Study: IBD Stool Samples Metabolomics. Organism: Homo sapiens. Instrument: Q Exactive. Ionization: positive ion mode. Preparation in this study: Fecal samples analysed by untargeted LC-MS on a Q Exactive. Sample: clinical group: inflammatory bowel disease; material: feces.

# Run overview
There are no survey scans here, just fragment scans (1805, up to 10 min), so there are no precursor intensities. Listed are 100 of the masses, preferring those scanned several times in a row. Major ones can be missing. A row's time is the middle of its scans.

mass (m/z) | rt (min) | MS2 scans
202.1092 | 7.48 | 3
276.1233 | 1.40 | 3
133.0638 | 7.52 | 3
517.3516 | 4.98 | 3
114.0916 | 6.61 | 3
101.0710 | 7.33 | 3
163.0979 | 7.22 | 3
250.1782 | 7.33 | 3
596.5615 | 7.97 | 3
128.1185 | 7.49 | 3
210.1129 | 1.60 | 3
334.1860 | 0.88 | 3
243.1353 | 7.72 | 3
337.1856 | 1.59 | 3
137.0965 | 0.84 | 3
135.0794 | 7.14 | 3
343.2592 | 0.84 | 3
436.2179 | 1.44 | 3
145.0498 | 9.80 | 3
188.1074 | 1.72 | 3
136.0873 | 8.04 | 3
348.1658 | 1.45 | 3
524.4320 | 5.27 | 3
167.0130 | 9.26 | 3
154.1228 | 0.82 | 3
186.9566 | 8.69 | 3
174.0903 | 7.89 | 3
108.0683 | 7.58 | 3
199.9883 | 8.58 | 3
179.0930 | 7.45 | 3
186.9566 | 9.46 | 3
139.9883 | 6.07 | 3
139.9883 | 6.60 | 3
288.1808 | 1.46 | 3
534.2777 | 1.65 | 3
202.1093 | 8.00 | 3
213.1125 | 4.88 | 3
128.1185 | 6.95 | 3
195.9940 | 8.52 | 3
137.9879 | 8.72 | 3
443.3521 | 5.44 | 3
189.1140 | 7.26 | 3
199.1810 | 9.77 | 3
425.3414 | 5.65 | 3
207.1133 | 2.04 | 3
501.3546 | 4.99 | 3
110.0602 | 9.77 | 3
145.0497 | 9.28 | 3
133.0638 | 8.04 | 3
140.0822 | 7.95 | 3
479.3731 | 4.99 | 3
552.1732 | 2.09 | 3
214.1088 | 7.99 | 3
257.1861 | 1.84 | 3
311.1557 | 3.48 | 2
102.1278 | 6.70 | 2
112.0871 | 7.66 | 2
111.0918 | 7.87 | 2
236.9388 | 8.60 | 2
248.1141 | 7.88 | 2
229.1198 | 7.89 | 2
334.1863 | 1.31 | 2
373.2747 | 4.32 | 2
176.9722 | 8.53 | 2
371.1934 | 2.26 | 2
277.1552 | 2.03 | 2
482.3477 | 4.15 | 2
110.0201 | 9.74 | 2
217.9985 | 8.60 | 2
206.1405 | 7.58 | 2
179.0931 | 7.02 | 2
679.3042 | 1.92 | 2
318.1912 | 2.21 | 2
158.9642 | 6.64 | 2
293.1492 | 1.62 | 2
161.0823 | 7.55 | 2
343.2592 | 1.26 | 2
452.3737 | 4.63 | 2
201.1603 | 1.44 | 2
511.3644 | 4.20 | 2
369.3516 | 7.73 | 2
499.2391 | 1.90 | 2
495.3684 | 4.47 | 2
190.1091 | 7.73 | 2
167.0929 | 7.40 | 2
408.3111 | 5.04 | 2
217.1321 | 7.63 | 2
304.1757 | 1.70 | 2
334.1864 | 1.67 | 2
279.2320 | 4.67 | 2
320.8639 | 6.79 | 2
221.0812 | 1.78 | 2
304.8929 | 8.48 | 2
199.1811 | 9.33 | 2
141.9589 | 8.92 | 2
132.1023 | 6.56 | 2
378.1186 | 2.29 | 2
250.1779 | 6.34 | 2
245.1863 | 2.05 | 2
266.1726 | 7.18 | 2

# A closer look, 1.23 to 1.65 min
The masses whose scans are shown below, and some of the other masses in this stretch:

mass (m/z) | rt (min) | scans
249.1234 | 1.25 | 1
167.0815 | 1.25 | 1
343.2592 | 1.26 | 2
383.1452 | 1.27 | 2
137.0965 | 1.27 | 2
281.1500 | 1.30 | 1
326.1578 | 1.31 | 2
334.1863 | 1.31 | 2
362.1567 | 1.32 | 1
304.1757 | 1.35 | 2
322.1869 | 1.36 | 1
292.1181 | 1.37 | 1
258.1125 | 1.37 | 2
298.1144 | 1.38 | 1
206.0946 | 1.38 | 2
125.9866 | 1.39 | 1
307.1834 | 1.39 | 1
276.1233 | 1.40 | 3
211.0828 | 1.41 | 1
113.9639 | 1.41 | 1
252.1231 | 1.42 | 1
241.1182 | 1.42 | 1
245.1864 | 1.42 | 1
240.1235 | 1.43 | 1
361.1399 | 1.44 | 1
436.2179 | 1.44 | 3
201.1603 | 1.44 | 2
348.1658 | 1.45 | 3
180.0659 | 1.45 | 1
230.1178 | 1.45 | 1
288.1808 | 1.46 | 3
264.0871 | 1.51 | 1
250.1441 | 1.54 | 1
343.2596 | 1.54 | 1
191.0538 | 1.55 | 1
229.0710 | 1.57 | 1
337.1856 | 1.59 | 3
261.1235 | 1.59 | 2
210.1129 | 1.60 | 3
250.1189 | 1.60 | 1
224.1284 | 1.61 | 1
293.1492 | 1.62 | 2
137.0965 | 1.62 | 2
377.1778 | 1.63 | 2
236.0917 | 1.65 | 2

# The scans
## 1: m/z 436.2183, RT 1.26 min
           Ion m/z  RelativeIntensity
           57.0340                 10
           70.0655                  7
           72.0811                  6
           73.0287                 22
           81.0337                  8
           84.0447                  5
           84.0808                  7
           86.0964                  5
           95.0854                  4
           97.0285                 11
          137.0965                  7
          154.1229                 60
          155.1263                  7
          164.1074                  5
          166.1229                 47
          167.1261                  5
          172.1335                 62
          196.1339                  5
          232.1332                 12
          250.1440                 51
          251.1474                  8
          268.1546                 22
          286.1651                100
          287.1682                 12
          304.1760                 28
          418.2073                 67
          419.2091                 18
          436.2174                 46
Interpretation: The ion is C19H34NO10+.
Annotated peaks: 436.2174 precursor | 418.2073 C19H32NO9+ (H2O lost) | 304.1760 C14H26NO6+ | 286.1651 C14H24NO5+ | 268.1546 C14H22NO4+ | 232.1332 C14H18NO2+ | 196.1339 C11H18NO2+ | 172.1335 C9H18NO2+ | 166.1229 C10H16NO+ | 164.1074 C10H14NO+ | 154.1229 C9H16NO+ | 137.0965 C9H13O+ | 97.0285 C5H5O2+ | 95.0854 C7H11+ | 86.0964 C5H12N+ | 84.0808 C5H10N+ | 84.0447 C4H6NO+ | 81.0337 C5H5O+ | 73.0287 C3H5O2+ | 72.0811 C4H10N+ | 70.0655 C4H8N+ | 57.0340 C3H5O+

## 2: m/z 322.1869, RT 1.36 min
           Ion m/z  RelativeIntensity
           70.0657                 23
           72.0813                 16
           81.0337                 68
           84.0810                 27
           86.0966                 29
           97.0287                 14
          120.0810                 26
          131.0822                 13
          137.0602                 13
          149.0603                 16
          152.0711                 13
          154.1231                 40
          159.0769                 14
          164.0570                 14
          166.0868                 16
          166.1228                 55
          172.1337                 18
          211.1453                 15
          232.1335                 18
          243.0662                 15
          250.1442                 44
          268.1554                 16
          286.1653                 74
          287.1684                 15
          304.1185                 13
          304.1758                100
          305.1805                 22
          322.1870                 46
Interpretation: Ion C14H28NO7+; neutral C14H27NO7, RDBE 2; structure open.
Annotated peaks: 322.1870 precursor | 304.1758 C14H26NO6+ (H2O lost) | 286.1653 C14H24NO5+ (2 H2O lost) | 268.1554 C14H22NO4+ (3 H2O lost) | 250.1442 C14H20NO3+ | 232.1335 C14H18NO2+ | 172.1337 C9H18NO2+ | 166.1228 C10H16NO+ | 166.0868 C9H12NO2+ | 154.1231 C9H16NO+ | 152.0711 C8H10NO2+ | 149.0603 C9H9O2+ | 137.0602 C8H9O2+ | 120.0810 C8H10N+ | 97.0287 C5H5O2+ | 86.0966 C5H12N+ | 84.0810 C5H10N+ | 81.0337 C5H5O+ | 72.0813 C4H10N+ | 70.0657 C4H8N+

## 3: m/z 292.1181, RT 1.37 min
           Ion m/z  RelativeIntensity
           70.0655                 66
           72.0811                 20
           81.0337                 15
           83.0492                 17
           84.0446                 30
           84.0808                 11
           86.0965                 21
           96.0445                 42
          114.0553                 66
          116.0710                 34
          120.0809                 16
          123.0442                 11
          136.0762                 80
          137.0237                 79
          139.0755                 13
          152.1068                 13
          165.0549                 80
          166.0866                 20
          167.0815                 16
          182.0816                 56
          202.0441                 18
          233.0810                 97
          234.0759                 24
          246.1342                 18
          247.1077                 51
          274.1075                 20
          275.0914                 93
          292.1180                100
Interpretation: The ion is C15H18NO5+. Class: Carboxylic acids and derivatives.
Annotated peaks: 292.1180 precursor | 275.0914 C15H15O5+ (NH3 lost) | 274.1075 C15H16NO4+ (H2O lost) | 234.0759 C12H12NO4+ (C3H6O lost) | 233.0810 C13H13O4+ (C2H5NO lost) | 182.0816 C9H12NO3+ | 166.0866 C9H12NO2+ | 165.0549 C9H9O3+ | 152.1068 C9H14NO+ | 139.0755 C8H11O2+ | 137.0237 C7H5O3+ | 136.0762 C8H10NO+ | 123.0442 C7H7O2+ | 120.0809 C8H10N+ | 116.0710 C5H10NO2+ | 114.0553 C5H8NO2+ | 96.0445 C5H6NO+ | 86.0965 C5H12N+ | 84.0808 C5H10N+ | 84.0446 C4H6NO+ | 83.0492 C5H7O+ | 81.0337 C5H5O+ | 72.0811 C4H10N+ | 70.0655 C4H8N+

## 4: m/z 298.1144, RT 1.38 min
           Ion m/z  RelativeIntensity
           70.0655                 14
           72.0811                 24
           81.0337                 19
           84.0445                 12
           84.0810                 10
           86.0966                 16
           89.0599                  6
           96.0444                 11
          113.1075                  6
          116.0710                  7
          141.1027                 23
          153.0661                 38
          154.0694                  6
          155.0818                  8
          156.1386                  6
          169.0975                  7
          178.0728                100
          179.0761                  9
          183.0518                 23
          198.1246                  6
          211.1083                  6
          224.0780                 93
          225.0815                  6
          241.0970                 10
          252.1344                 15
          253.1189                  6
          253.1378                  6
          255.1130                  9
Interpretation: Ranked ion formulas (unconfirmed): C11H16N5O5+ 0.22. Fragments with one fitting formula: 169.0975 C8H13N2O2+, 155.0818 C7H11N2O2+, 153.0661 C7H9N2O2+, 141.1027 C7H13N2O+, 116.0710 C5H10NO2+, 113.1075 C6H13N2+, 96.0444 C5H6NO+, 89.0599 C4H9O2+, 86.0966 C5H12N+, 84.0810 C5H10N+, 84.0445 C4H6NO+, 81.0337 C5H5O+, 72.0811 C4H10N+, 70.0655 C4H8N+. Possible markers: 86.0966 (leucine or isoleucine immonium).

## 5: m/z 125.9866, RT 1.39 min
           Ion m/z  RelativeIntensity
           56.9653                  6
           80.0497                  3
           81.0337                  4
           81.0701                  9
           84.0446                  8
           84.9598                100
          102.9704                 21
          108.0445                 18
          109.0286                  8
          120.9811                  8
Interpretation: Likely calcium adduct ion: CaC3H4NO2+.

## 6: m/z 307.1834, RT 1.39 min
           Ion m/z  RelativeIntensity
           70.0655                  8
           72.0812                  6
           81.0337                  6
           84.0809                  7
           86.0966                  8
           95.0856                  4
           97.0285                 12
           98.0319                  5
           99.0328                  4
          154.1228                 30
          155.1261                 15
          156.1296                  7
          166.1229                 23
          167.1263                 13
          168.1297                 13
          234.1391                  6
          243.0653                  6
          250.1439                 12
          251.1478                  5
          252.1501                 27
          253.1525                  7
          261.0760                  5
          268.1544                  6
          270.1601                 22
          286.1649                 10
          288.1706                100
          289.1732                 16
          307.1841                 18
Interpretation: Fragments with one fitting formula: 166.1229 C10H16NO+, 154.1228 C9H16NO+, 97.0285 C5H5O2+, 86.0966 C5H12N+, 84.0809 C5H10N+, 81.0337 C5H5O+, 72.0812 C4H10N+, 70.0655 C4H8N+.

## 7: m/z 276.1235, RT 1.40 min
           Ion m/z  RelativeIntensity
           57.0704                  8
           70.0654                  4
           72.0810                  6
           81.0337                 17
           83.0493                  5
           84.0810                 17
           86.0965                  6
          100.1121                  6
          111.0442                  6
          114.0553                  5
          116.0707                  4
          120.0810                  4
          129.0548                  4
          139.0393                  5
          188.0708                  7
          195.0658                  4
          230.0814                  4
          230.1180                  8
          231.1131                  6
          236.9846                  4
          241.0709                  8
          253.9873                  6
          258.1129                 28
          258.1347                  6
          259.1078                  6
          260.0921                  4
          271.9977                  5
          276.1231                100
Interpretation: The ion is C15H18NO4+.
Annotated peaks: 276.1231 precursor | 260.0921 C14H14NO4+ (CH4 lost) | 258.1129 C15H16NO3+ (H2O lost) | 230.1180 C14H16NO2+ (CH2O2 lost) | 230.0814 C13H12NO3+ (C2H6O lost) | 195.0658 C10H11O4+ (C5H7N lost) | 188.0708 C11H10NO2+ (C4H8O2 lost) | 139.0393 C7H7O3+ | 129.0548 C6H9O3+ | 120.0810 C8H10N+ | 116.0707 C5H10NO2+ | 114.0553 C5H8NO2+ | 111.0442 C6H7O2+ | 86.0965 C5H12N+ | 84.0810 C5H10N+ | 83.0493 C5H7O+ | 81.0337 C5H5O+ | 72.0810 C4H10N+ | 70.0654 C4H8N+ | 57.0704 C4H9+
Chance of each structure for C15H17NO4 [M+H]+: CC=CC=CC(=O)NC(Cc1ccc(O)cc1)C(=O)O: 0.06 | O=C(O)C(Cc1ccccc1)NCc1ccc(CO)o1: 0.06 | not listed: 0.88

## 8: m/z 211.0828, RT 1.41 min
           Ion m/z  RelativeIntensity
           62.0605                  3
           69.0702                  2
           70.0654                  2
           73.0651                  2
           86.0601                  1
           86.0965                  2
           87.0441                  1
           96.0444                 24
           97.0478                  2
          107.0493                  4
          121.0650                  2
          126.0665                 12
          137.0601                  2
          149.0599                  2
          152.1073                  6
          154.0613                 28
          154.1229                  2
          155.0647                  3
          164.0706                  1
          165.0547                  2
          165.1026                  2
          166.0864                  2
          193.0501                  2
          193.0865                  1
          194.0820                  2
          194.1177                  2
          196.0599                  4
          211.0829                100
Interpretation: Ion C8H11N4O3+, likely [M+H]+ of C8H10N4O3; structure open. Class: Imidazopyrimidines.
Annotated peaks: 211.0829 precursor | 196.0599 C7H8N4O3+• | 154.0613 C6H8N3O2+ (C2H3NO lost) | 126.0665 C5H8N3O+ (C3H3NO2 lost) | 96.0444 C5H6NO+ | 87.0441 C4H7O2+ | 86.0601 C4H8NO+ | 73.0651 C4H9O+ | 70.0654 C4H8N+ | 69.0702 C5H9+ | 62.0605 C2H8NO+
Chance of each structure for C8H10N4O3 [M+H]+: 1,3,7-trimethyluric acid, Cn1c(=O)c2c(nc(O)n2C)n(C)c1=O: 0.14 | 1,7,9-trimethyl-3H-purine-2,6,8-trione, Cn1c(=O)[nH]c2c(c1=O)n(C)c(=O)n2C: 0.08 | 1,3,9-trimethyluric acid, Cn1c(=O)c2[nH]c(=O)n(C)c2n(C)c1=O: 0.05 | not listed: 0.73

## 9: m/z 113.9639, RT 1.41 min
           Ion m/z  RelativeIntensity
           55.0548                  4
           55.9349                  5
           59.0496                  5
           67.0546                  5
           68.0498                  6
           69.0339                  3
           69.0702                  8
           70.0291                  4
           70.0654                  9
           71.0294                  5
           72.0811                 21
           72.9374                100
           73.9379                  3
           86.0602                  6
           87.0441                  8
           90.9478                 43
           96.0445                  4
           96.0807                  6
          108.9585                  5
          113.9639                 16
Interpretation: Likely iron adduct ion: FeC2H4NO+.

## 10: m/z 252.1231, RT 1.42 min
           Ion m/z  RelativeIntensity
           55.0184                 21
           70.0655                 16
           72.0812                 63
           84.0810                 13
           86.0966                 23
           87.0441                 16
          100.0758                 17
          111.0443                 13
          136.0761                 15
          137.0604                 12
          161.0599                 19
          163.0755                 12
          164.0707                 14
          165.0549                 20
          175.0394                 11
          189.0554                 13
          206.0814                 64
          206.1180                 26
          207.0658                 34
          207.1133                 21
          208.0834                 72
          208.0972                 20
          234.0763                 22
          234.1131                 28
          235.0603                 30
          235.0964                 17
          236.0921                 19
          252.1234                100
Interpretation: Ion C13H18NO4+, likely [M+H]+ of C13H17NO4; structure open.
Annotated peaks: 252.1234 precursor | 236.0921 C12H14NO4+ (CH4 lost) | 235.0964 C13H15O4+ (NH3 lost) | 234.1131 C13H16NO3+ (H2O lost) | 208.0972 C11H14NO3+ (C2H4O lost) | 207.0658 C11H11O4+ (C2H7N lost) | 206.1180 C12H16NO2+ (CH2O2 lost) | 206.0814 C11H12NO3+ (C2H6O lost) | 189.0554 C11H9O3+ | 175.0394 C10H7O3+ | 165.0549 C9H9O3+ (C4H9NO lost) | 164.0707 C9H10NO2+ (C4H8O2 lost) | 163.0755 C10H11O2+ (C3H7NO2 lost) | 161.0599 C10H9O2+ (C3H9NO2 lost) | 137.0604 C8H9O2+ | 136.0761 C8H10NO+ | 111.0443 C6H7O2+ | 100.0758 C5H10NO+ | 87.0441 C4H7O2+ | 86.0966 C5H12N+ | 84.0810 C5H10N+ | 72.0812 C4H10N+ | 70.0655 C4H8N+ | 55.0184 C3H3O+

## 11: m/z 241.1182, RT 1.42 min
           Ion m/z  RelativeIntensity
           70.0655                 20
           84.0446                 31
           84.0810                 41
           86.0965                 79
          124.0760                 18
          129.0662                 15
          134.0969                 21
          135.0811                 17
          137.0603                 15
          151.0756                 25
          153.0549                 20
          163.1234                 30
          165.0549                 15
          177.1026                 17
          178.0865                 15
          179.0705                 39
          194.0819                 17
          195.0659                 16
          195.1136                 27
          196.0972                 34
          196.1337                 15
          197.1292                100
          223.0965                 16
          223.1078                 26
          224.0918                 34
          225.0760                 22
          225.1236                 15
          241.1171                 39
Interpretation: Likely CC=CC=CC(=O)NC(CCC(N)=O)C(=O)O (C11H16N2O4, [M+H]+).
Annotated peaks: 241.1171 precursor | 224.0918 C11H14NO4+ (NH3 lost) | 223.1078 C11H15N2O3+ (H2O lost) | 197.1292 C10H17N2O2+ (CO2 lost) | 196.0972 C10H14NO3+ (CH3NO lost) | 195.1136 C10H15N2O2+ (CH2O2 lost) | 195.0659 C10H11O4+ (CH6N2 lost) | 194.0819 C10H12NO3+ (CH5NO lost) | 179.0705 C10H11O3+ (CH6N2O lost) | 178.0865 C10H12NO2+ (CH5NO2 lost) | 177.1026 C10H13N2O+ (CH2O2 + H2O lost) | 165.0549 C9H9O3+ (C2H8N2O lost) | 163.1234 C10H15N2+ (CH2O4 lost) | 153.0549 C8H9O3+ (C3H8N2O lost) | 151.0756 C9H11O2+ (C2H6N2O2 lost) | 137.0603 C8H9O2+ | 135.0811 C9H11O+ | 134.0969 C9H12N+ | 129.0662 C5H9N2O2+ | 124.0760 C7H10NO+ | 86.0965 C5H12N+ | 84.0810 C5H10N+ | 84.0446 C4H6NO+ | 70.0655 C4H8N+
Chance of each structure for C11H16N2O4 [M+H]+: CC=CC=CC(=O)NC(CCC(N)=O)C(=O)O: 0.77 | not listed: 0.23

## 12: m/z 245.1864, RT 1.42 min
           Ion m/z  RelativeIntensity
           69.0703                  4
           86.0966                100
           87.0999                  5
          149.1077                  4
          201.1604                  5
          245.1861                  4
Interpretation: Ion C12H25N2O3+, likely [M+H]+ of C12H24N2O3; structure open. Class: Carboxylic acids and derivatives.
Annotated peaks: 245.1861 precursor | 201.1604 C10H21N2O2+ (C2H4O lost) | 86.0966 C5H12N+ | 69.0703 C5H9+
Chance of each structure for C12H24N2O3 [M+H]+: Isoleucylisoleucine, CCC(C)C(N)C(=O)NC(C(=O)O)C(C)CC: 0.06 | Leucylleucine, CC(C)CC(N)C(=O)NC(CC(C)C)C(=O)O: 0.05 | H-Leu-Ile-OH, CCC(C)C(NC(=O)C(N)CC(C)C)C(=O)O: 0.05 | H-Ile-Leu-OH, CCC(C)C(N)C(=O)NC(CC(C)C)C(=O)O: 0.04 | not listed: 0.80

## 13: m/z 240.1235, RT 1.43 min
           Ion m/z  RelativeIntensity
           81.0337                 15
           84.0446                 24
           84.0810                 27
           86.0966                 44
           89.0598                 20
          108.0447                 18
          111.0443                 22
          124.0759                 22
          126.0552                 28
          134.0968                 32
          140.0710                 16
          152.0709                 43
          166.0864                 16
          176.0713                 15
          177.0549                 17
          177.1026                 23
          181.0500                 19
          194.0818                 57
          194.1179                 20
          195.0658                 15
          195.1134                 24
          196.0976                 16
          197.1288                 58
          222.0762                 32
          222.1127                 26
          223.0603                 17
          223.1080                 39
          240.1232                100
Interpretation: Ion C12H18NO4+, likely [M+H]+ of C12H17NO4; structure open.
Annotated peaks: 240.1232 precursor | 222.1127 C12H16NO3+ (H2O lost) | 196.0976 C10H14NO3+ (C2H4O lost) | 195.0658 C10H11O4+ (C2H7N lost) | 194.1179 C11H16NO2+ (CH2O2 lost) | 194.0818 C10H12NO3+ (C2H6O lost) | 181.0500 C9H9O4+ (C3H9N lost) | 177.0549 C10H9O3+ | 176.0713 C10H10NO2+ | 166.0864 C9H12NO2+ (C3H6O2 lost) | 152.0709 C8H10NO2+ (C4H8O2 lost) | 140.0710 C7H10NO2+ | 134.0968 C9H12N+ | 126.0552 C6H8NO2+ | 124.0759 C7H10NO+ | 111.0443 C6H7O2+ | 108.0447 C6H6NO+ | 89.0598 C4H9O2+ | 86.0966 C5H12N+ | 84.0810 C5H10N+ | 84.0446 C4H6NO+ | 81.0337 C5H5O+

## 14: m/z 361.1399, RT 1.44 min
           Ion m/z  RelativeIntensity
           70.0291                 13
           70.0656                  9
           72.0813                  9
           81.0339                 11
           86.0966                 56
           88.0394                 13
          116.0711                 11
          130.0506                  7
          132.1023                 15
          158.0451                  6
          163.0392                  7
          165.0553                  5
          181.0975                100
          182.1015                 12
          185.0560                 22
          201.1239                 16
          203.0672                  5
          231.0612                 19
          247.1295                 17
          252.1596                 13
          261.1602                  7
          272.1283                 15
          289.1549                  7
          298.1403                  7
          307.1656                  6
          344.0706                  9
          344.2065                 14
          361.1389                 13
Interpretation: Ion C18H21N2O6+, likely [M+H]+ of C18H20N2O6; structure open. A better scan would help confirm this.
Annotated peaks: 361.1389 precursor | 289.1549 C16H21N2O3+ (C2O3 lost) | 272.1283 C16H18NO3+ (C2H3NO3 lost) | 261.1602 C15H21N2O2+ (C3O4 lost) | 231.0612 C8H11N2O6+ | 203.0672 C7H11N2O5+ | 185.0560 C7H9N2O4+ | 181.0975 C9H13N2O2+ | 165.0553 C9H9O3+ | 163.0392 C9H7O3+ | 158.0451 C6H8NO4+ | 132.1023 C6H14NO2+ | 130.0506 C5H8NO3+ | 116.0711 C5H10NO2+ | 88.0394 C3H6NO2+ | 86.0966 C5H12N+ | 81.0339 C5H5O+ | 72.0813 C4H10N+ | 70.0656 C4H8N+ | 70.0291 C3H4NO+

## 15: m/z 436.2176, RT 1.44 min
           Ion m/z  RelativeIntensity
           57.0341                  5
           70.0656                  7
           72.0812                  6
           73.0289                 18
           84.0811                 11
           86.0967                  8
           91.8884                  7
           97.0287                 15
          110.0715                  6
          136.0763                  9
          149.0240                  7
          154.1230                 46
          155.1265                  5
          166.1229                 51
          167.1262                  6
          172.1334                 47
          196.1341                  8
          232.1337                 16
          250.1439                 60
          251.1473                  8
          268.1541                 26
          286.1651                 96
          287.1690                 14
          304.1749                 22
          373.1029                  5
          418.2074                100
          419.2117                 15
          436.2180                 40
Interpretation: Ion C19H34NO10+, likely [M+H]+ of C19H33NO10; structure open.
Annotated peaks: 436.2180 precursor | 418.2074 C19H32NO9+ (H2O lost) | 286.1651 C14H24NO5+ | 268.1541 C14H22NO4+ | 232.1337 C14H18NO2+ | 196.1341 C11H18NO2+ | 172.1334 C9H18NO2+ | 166.1229 C10H16NO+ | 154.1230 C9H16NO+ | 149.0240 C8H5O3+ | 136.0763 C8H10NO+ | 97.0287 C5H5O2+ | 86.0967 C5H12N+ | 84.0811 C5H10N+ | 73.0289 C3H5O2+ | 72.0812 C4H10N+ | 70.0656 C4H8N+ | 57.0341 C3H5O+

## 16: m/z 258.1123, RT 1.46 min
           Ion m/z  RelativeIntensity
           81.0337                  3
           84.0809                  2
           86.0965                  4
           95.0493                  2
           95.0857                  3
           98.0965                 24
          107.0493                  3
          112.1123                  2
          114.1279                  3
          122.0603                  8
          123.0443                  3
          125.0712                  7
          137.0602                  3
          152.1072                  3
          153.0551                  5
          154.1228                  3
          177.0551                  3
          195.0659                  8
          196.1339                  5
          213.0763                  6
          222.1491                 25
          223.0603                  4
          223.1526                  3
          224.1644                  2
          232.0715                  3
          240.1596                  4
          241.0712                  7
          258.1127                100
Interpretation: Best ion formula, uncertain: C15H16NO3+. A better scan would help confirm this.

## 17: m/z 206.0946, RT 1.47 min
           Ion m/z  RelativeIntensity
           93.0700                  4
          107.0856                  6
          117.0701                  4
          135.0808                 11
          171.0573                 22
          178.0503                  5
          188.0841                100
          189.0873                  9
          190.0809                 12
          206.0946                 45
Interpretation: Best ion formula, uncertain: C9H17ClNO2+.
Annotated peaks: 206.0946 precursor | 188.0841 C9H15ClNO+ (H2O lost) | 171.0573 C9H12ClO+ (H2O + NH3 lost) | 107.0856 C8H11+

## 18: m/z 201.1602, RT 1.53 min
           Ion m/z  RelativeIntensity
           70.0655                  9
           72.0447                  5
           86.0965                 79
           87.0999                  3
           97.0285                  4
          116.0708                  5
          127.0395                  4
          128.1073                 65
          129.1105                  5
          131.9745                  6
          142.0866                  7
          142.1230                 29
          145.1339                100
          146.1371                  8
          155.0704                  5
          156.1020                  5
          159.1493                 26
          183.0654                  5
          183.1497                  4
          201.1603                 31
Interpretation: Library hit: C(C)C(=O)NCCCCCNC(C)=O; C10H20N2O2; [M+H]+. Isomers are not excluded.
Annotated peaks: 201.1603 precursor | 183.1497 C10H19N2O+ (H2O lost) | 159.1493 C8H19N2O+ (C2H2O lost) | 145.1339 C7H17N2O+ (piece *NCCCCCNC(C)=O) | 142.1230 C8H16NO+ (piece *CCCCCNC(=O)CC) | 128.1073 C7H14NO+ (C3H7NO lost) | 116.0708 C5H10NO2+ (C5H11N lost) | 86.0965 C5H12N+ | 72.0447 C3H6NO+ | 70.0655 C4H8N+

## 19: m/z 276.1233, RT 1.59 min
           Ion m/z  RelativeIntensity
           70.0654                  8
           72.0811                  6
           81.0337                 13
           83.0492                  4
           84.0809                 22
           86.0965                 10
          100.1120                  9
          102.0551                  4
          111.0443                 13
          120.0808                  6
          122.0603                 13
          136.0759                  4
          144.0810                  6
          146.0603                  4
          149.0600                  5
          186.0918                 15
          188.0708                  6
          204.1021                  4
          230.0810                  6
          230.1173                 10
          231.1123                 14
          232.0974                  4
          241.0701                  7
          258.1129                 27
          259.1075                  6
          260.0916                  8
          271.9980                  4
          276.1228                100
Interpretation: The ion is C15H18NO4+.
Annotated peaks: 276.1228 precursor | 260.0916 C14H14NO4+ (CH4 lost) | 258.1129 C15H16NO3+ (H2O lost) | 232.0974 C13H14NO3+ (C2H4O lost) | 230.1173 C14H16NO2+ (CH2O2 lost) | 230.0810 C13H12NO3+ (C2H6O lost) | 204.1021 C12H14NO2+ (C3H4O2 lost) | 188.0708 C11H10NO2+ (C4H8O2 lost) | 186.0918 C12H12NO+ (C3H6O3 lost) | 149.0600 C9H9O2+ | 146.0603 C9H8NO+ | 144.0810 C10H10N+ | 136.0759 C8H10NO+ | 122.0603 C7H8NO+ | 120.0808 C8H10N+ | 111.0443 C6H7O2+ | 102.0551 C4H8NO2+ | 86.0965 C5H12N+ | 84.0809 C5H10N+ | 83.0492 C5H7O+ | 81.0337 C5H5O+ | 72.0811 C4H10N+ | 70.0654 C4H8N+
Chance of each structure for C15H17NO4 [M+H]+: O=C(O)C(Cc1ccccc1)NCc1ccc(CO)o1: 0.09 | CC=CC=CC(=O)NC(Cc1ccc(O)cc1)C(=O)O: 0.05 | not listed: 0.86

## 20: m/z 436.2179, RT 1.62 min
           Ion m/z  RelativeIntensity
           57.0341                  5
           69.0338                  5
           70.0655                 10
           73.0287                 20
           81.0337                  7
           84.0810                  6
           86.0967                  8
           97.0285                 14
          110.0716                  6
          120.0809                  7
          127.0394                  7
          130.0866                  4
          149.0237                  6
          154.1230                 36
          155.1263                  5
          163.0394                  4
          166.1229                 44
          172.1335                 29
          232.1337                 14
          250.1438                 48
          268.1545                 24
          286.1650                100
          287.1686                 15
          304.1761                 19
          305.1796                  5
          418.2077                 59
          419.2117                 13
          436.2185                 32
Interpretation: Ion C19H34NO10+, likely [M+H]+ of C19H33NO10; structure open.
Annotated peaks: 436.2185 precursor | 418.2077 C19H32NO9+ (H2O lost) | 304.1761 C14H26NO6+ | 286.1650 C14H24NO5+ | 268.1545 C14H22NO4+ | 232.1337 C14H18NO2+ | 172.1335 C9H18NO2+ | 166.1229 C10H16NO+ | 163.0394 C9H7O3+ | 154.1230 C9H16NO+ | 149.0237 C8H5O3+ | 130.0866 C6H12NO2+ | 127.0394 C6H7O3+ | 120.0809 C8H10N+ | 97.0285 C5H5O2+ | 86.0967 C5H12N+ | 84.0810 C5H10N+ | 81.0337 C5H5O+ | 73.0287 C3H5O2+ | 70.0655 C4H8N+ | 69.0338 C4H5O+ | 57.0341 C3H5O+

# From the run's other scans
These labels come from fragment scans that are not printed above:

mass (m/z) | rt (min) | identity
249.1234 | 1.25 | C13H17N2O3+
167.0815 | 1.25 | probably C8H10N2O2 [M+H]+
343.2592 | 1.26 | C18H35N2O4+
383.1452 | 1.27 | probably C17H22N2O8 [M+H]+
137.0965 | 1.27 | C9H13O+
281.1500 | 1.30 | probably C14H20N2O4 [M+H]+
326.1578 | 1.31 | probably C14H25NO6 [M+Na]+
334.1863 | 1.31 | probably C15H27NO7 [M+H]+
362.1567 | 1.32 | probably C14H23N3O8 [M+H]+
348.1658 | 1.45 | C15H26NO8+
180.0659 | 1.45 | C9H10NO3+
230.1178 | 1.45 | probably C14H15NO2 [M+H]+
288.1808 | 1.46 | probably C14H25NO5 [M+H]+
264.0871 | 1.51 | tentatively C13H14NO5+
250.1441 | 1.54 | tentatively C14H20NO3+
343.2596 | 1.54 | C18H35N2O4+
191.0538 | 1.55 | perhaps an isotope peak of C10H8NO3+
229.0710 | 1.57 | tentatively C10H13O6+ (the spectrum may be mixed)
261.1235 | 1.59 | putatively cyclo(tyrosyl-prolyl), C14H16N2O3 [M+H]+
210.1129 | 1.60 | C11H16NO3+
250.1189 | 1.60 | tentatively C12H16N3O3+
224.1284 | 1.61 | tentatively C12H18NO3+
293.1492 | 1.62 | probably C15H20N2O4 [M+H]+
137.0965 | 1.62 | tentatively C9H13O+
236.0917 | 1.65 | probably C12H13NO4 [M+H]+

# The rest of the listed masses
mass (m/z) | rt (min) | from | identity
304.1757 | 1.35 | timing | probably [M+H]+ of the molecule that gives 326.1578 (C14H25NO6)
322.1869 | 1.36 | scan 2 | C14H28NO7+
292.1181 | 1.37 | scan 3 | C15H18NO5+
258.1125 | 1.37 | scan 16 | tentatively C15H16NO3+
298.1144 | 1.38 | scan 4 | not assigned
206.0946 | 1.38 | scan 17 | tentatively C9H17ClNO2+
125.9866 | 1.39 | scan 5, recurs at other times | probably a calcium adduct ion (perhaps background, or a peak's tail)
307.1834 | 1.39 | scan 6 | not assigned
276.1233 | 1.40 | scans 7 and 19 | C15H18NO4+
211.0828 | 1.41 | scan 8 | probably C8H10N4O3 [M+H]+
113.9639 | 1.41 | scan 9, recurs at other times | probably an iron adduct ion (perhaps background, or a peak's tail)
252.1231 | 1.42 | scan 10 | probably C13H17NO4 [M+H]+
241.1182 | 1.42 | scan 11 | likely CC=CC=CC(=O)NC(CCC(N)=O)C(=O)O, C11H16N2O4 [M+H]+
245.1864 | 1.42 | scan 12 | probably C12H24N2O3 [M+H]+
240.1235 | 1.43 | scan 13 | probably C12H17NO4 [M+H]+
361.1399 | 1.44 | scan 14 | probably C18H20N2O6 [M+H]+
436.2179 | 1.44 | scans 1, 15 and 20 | probably C19H33NO10 [M+H]+
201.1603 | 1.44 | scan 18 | putatively CCC(=O)NCCCCCNC(C)=O, C10H20N2O2 [M+H]+
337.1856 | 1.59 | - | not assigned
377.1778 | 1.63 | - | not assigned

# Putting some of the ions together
- At 1.31 min, 2 masses probably come from one molecule, C14H25NO6: 326.1578 [M+Na]+ and 304.1757 [M+H]+.